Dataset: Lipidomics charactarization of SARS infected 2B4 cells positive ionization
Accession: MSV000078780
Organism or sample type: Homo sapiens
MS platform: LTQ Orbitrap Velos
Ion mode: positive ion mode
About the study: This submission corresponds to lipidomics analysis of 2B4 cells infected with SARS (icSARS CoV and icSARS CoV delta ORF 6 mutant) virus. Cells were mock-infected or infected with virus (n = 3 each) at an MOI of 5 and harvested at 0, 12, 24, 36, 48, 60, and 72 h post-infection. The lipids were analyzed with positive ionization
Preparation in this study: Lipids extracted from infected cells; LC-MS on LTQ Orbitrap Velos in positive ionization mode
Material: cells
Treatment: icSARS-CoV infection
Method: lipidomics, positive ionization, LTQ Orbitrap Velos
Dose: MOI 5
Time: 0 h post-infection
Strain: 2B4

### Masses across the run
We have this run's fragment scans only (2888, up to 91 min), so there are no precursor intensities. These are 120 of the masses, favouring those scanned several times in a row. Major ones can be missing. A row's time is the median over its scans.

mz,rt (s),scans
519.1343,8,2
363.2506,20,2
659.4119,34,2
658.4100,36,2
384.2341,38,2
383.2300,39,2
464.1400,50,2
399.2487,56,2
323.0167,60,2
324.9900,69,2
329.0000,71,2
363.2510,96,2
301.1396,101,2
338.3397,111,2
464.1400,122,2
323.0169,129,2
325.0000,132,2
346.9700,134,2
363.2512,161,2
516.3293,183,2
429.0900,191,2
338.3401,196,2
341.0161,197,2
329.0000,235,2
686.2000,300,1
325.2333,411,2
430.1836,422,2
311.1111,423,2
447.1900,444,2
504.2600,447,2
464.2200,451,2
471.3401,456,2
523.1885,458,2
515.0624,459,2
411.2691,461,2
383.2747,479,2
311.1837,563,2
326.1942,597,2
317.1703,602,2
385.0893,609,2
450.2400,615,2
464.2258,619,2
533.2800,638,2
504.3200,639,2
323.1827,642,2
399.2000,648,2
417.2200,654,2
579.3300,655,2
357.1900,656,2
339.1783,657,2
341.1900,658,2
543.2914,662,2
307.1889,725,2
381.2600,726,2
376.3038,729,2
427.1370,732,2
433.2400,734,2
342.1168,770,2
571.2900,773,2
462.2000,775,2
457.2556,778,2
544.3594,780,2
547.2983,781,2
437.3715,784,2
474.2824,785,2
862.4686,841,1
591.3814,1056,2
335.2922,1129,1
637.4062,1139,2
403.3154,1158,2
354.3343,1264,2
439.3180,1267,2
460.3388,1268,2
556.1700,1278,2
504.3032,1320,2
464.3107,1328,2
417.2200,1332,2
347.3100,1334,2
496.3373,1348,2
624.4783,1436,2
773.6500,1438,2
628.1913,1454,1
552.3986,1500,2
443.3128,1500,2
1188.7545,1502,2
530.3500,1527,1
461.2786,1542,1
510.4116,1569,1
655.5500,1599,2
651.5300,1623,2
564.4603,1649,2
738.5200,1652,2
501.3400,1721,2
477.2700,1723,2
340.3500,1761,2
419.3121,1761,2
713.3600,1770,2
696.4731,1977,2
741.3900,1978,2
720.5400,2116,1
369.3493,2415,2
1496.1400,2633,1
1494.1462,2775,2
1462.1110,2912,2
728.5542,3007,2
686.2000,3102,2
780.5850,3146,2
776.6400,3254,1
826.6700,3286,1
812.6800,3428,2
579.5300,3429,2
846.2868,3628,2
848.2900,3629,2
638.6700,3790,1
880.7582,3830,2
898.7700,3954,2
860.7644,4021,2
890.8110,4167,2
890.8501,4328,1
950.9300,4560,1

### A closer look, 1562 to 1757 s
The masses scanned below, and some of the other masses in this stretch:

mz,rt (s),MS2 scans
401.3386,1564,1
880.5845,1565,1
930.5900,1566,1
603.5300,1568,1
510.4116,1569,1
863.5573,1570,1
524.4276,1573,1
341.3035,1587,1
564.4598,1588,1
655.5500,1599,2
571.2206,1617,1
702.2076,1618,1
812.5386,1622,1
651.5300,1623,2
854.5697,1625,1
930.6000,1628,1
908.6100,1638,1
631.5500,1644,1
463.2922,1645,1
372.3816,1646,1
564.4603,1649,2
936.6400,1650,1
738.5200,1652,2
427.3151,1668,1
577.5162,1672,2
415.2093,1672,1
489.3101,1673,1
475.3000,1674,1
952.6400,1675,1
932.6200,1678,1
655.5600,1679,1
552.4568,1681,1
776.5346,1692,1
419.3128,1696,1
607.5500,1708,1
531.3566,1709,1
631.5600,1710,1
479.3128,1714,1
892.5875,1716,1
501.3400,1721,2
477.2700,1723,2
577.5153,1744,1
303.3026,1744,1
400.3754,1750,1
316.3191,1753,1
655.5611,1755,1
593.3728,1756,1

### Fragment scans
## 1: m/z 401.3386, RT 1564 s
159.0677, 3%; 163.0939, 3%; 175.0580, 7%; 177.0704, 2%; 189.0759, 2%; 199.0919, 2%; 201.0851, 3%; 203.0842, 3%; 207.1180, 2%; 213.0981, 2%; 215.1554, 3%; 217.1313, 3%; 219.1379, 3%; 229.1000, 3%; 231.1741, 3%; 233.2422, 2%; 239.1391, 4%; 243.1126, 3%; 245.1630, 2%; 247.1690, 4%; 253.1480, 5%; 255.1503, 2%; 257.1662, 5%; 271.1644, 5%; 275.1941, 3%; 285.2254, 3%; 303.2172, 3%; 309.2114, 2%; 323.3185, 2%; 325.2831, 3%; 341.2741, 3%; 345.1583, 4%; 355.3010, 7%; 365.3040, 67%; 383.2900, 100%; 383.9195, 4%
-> Composition C27H45O2+; not identified further. This scan alone may not settle the call. Much of the strong signal is not assigned to this ion.

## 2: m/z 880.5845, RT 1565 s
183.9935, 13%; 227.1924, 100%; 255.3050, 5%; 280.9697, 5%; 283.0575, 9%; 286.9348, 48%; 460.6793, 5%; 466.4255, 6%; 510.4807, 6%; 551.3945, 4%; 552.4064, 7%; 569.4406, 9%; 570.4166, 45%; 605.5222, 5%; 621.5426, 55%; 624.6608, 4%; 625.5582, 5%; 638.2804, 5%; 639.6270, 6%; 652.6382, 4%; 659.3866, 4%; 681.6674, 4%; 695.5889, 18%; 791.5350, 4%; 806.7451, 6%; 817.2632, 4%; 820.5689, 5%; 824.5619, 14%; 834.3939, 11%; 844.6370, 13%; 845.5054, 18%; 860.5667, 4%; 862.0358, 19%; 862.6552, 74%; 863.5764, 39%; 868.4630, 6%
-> Ion formula probably C45H87NO13P+. This scan alone may not settle the call.

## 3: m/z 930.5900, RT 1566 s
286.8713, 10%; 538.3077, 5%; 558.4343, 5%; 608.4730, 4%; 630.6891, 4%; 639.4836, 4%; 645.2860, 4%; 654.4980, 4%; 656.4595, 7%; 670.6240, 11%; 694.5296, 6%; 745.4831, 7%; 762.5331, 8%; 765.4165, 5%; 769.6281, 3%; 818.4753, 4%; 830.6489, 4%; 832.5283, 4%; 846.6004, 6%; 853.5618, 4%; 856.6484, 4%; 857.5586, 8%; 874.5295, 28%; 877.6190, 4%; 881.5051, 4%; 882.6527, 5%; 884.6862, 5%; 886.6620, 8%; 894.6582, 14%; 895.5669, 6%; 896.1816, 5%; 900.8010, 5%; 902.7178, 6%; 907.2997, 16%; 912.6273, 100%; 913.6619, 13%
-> Ion formula probably C49H87NO13P+. The selected precursor is its M+2 isotope peak.

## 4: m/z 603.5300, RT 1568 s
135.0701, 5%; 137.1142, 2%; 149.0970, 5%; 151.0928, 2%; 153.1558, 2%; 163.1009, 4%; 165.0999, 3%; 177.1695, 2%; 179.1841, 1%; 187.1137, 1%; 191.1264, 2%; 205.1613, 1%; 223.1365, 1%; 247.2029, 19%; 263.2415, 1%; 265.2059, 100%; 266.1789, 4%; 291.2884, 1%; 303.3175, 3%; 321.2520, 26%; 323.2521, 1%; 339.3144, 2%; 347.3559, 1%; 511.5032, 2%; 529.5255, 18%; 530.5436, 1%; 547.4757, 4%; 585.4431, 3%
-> Ion formula probably C39H71O4+. This scan alone may not settle the call. Much of the strong signal is not assigned to this ion.

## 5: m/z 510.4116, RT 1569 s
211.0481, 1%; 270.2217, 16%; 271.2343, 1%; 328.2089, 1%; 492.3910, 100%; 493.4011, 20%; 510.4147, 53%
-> Composition C30H56NO5+; not identified further. This scan alone may not settle the call. Much of the strong signal is not assigned to this ion.

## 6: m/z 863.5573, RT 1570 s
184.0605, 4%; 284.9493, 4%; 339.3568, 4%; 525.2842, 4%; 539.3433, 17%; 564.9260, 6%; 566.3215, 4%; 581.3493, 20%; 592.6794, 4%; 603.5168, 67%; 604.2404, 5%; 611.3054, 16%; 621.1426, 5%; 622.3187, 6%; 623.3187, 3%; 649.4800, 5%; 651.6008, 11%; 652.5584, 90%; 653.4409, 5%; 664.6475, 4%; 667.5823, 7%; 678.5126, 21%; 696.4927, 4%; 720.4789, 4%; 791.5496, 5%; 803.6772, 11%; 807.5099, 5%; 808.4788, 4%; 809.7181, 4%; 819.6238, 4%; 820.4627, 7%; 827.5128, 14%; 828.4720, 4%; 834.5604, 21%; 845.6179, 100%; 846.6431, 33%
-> Ion formula probably C45H84O13P+. This scan alone may not settle the call.

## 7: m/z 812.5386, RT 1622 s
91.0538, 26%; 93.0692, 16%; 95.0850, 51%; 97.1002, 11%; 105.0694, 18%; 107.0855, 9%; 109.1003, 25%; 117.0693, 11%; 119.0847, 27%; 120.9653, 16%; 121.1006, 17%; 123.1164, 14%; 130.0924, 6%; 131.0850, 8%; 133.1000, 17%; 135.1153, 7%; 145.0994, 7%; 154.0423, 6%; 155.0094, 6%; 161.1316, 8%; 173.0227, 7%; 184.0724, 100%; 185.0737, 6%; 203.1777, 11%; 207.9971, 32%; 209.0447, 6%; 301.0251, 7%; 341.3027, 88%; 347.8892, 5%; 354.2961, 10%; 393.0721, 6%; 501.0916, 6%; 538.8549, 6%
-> C44H79NO10P+; most likely C44H78NO10P as [M+H]+. No structure assigned. Likely class: Glycerophospholipids.
Fragment ions: 91.0538 C7H7+ | 93.0692 C7H9+ | 95.0850 C7H11+ | 97.1002 C7H13+ | 105.0694 C8H9+ | 107.0855 C8H11+ | 109.1003 C8H13+ | 117.0693 C9H9+ | 119.0847 C9H11+ | 121.1006 C9H13+ | 123.1164 C9H15+ | 131.0850 C10H11+ | 133.1000 C10H13+ | 135.1153 C10H15+ | 155.0094 C3H8O5P+ | 161.1316 C12H17+ | 184.0724 C5H15NO4P+ | 203.1777 C15H23+ | 301.0251 C15H10O5P+ | 341.3027 C21H41O3+ | 393.0721 C18H18O8P+

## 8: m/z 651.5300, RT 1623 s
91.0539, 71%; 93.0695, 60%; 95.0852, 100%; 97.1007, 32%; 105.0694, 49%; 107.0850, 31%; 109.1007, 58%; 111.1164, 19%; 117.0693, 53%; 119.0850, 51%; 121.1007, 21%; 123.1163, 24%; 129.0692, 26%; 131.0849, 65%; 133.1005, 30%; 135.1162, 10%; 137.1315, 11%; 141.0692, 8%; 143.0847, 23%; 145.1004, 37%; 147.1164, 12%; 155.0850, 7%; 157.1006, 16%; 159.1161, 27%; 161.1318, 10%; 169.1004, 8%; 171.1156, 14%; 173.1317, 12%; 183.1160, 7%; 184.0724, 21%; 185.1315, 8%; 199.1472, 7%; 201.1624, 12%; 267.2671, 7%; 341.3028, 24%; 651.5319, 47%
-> C43H71O4+; most likely C43H72O5 as [M+H-H2O]+. No structure assigned. Likely class: Glycerolipids.
Fragment ions: 91.0539 C7H7+ | 93.0695 C7H9+ | 95.0852 C7H11+ | 97.1007 C7H13+ | 105.0694 C8H9+ | 107.0850 C8H11+ | 109.1007 C8H13+ | 111.1164 C8H15+ | 117.0693 C9H9+ | 119.0850 C9H11+ | 121.1007 C9H13+ | 123.1163 C9H15+ | 129.0692 C10H9+ | 131.0849 C10H11+ | 133.1005 C10H13+ | 135.1162 C10H15+ | 137.1315 C10H17+ | 141.0692 C11H9+ | 143.0847 C11H11+ | 145.1004 C11H13+ | 147.1164 C11H15+ | 155.0850 C12H11+ | 157.1006 C12H13+ | 159.1161 C12H15+ | 161.1318 C12H17+ | 169.1004 C13H13+ | 171.1156 C13H15+ | 173.1317 C13H17+ | 183.1160 C14H15+ | 185.1315 C14H17+ | 199.1472 C15H19+ | 201.1624 C15H21+ | 267.2671 C18H35O+ | 341.3028 C21H41O3+ | 651.5319 precursor

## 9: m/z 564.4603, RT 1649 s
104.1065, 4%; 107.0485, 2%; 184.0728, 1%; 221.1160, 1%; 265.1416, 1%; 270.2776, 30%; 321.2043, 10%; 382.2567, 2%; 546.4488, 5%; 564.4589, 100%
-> Formula only (level 4): C34H61NO5, [M+H]+.
Fragment ions: 104.1065 C5H14NO+ | 107.0485 C7H7O+ | 270.2776 C17H36NO+ | 321.2043 C19H29O4+ | 382.2567 C21H36NO5+ | 546.4488 C34H60NO4+ | 564.4589 precursor

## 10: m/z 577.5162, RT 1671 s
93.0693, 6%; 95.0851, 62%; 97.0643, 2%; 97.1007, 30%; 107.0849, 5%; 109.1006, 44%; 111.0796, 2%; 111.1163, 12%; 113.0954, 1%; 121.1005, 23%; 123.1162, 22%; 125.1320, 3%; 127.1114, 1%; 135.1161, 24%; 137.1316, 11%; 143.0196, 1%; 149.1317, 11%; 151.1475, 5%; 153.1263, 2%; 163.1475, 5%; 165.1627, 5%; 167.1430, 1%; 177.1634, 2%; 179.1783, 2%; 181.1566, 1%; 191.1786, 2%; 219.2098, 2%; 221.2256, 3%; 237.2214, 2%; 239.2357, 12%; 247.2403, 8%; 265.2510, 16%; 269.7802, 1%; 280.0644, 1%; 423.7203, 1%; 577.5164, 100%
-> Composition C37H69O4+; not identified further.
Fragment ions: 93.0693 C7H9+ | 95.0851 C7H11+ | 97.1007 C7H13+ | 107.0849 C8H11+ | 109.1006 C8H13+ | 111.1163 C8H15+ | 121.1005 C9H13+ | 123.1162 C9H15+ | 125.1320 C9H17+ | 135.1161 C10H15+ | 137.1316 C10H17+ | 149.1317 C11H17+ | 151.1475 C11H19+ | 163.1475 C12H19+ | 165.1627 C12H21+ | 221.2256 C16H29+ | 239.2357 C16H31O+ | 247.2403 C18H31+ | 265.2510 C18H33O+ | 577.5164 precursor

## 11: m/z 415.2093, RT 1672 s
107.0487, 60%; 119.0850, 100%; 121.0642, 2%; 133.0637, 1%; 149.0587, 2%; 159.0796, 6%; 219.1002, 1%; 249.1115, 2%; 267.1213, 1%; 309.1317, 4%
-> Composition C24H31O6+; not identified further.
Fragment ions: 107.0487 C7H7O+ | 119.0850 C9H11+ | 159.0796 C11H11O+ | 309.1317 C16H21O6+

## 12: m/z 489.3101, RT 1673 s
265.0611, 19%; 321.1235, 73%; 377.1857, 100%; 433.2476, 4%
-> C29H46O4P+; most likely C29H45O4P as [M+H]+. No structure assigned. Likely class: Organic phosphoric acids and derivatives.
Fragment ions: 265.0611 C13H14O4P+ | 321.1235 C17H22O4P+ | 377.1857 C21H30O4P+

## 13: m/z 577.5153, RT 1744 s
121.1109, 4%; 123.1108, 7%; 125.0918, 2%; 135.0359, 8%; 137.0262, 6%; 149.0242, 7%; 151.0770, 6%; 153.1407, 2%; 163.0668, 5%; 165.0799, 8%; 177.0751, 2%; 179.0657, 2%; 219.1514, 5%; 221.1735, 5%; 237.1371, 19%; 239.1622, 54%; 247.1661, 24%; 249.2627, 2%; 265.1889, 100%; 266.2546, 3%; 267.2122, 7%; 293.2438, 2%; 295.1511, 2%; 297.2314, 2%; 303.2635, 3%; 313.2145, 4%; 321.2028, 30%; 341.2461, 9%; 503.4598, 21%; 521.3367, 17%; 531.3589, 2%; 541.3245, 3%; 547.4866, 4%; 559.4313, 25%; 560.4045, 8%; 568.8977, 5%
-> Composition C37H69O4+; not identified further. This scan alone may not settle the call.

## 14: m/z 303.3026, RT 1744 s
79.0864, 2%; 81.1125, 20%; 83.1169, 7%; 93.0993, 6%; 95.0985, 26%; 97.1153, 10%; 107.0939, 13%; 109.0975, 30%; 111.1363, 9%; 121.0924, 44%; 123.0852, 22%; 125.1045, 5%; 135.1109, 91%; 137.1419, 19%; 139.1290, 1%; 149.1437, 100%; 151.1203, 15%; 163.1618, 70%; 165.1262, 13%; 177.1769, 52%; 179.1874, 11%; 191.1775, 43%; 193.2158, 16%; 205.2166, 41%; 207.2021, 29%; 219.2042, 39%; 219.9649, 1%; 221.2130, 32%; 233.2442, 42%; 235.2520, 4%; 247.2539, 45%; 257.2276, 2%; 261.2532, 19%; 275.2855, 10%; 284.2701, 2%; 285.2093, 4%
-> Composition C22H39+; not identified further. This scan alone may not settle the call. Much of the strong signal is not assigned to this ion.

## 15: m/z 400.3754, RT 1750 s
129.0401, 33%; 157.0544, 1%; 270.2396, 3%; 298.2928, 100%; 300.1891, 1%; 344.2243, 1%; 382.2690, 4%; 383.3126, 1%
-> Ion formula probably C24H50NO3+. This scan alone may not settle the call. Much of the strong signal is not assigned to this ion.

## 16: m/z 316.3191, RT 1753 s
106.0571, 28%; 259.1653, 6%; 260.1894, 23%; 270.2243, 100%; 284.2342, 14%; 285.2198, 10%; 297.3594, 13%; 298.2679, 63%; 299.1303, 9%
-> Ion formula probably C19H42NO2+. This scan alone may not settle the call.

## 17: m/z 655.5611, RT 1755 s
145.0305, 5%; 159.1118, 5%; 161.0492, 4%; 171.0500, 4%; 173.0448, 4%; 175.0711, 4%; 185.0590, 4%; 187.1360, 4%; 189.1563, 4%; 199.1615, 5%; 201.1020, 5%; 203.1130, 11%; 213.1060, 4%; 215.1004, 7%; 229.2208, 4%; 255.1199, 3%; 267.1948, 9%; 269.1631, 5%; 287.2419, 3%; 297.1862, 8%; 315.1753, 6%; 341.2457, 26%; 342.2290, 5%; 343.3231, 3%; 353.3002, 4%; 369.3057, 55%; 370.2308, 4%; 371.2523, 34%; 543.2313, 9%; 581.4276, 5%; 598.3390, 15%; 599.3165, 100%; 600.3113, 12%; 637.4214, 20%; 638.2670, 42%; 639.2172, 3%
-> Ion formula probably C43H75O4+. Much of the strong signal is not assigned to this ion.

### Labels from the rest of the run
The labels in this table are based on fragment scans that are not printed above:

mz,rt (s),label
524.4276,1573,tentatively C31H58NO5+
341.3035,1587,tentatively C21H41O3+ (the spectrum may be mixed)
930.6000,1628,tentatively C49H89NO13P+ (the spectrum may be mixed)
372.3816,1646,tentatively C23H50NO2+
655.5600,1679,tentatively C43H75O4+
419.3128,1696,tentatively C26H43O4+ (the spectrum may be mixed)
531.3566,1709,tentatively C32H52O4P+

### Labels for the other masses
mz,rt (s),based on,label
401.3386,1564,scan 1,probably C27H45O2+ (the spectrum may be mixed)
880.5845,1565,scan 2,tentatively C45H87NO13P+
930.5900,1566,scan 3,perhaps an isotope peak of C49H87NO13P+
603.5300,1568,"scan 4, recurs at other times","tentatively C39H71O4+ (the spectrum may be mixed) (perhaps background, or a peak's tail)"
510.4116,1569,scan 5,probably C30H56NO5+ (the spectrum may be mixed)
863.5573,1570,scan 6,tentatively C45H84O13P+
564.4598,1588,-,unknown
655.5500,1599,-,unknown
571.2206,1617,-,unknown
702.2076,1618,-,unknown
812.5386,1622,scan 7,probably C44H78NO10P [M+H]+
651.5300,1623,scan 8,probably C43H72O5 [M+H-H2O]+
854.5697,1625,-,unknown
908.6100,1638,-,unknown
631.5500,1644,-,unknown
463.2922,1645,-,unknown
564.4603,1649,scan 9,probably C34H61NO5 [M+H]+
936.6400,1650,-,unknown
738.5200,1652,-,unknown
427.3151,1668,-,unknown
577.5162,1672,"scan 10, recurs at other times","C37H69O4+ (perhaps background, or a peak's tail)"
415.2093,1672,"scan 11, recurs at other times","C24H31O6+ (perhaps background, or a peak's tail)"
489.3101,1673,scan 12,probably C29H45O4P [M+H]+
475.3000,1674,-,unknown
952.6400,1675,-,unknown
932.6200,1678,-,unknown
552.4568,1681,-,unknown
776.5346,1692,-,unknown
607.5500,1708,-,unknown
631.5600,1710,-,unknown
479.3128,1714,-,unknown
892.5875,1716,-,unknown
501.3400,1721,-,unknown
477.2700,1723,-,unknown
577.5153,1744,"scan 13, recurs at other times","probably C37H69O4+ (perhaps background, or a peak's tail)"
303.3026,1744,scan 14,probably C22H39+ (the spectrum may be mixed)
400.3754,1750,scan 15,tentatively C24H50NO3+ (the spectrum may be mixed)
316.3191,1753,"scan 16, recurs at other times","tentatively C19H42NO2+ (perhaps background, or a peak's tail)"
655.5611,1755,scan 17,tentatively C43H75O4+ (the spectrum may be mixed)
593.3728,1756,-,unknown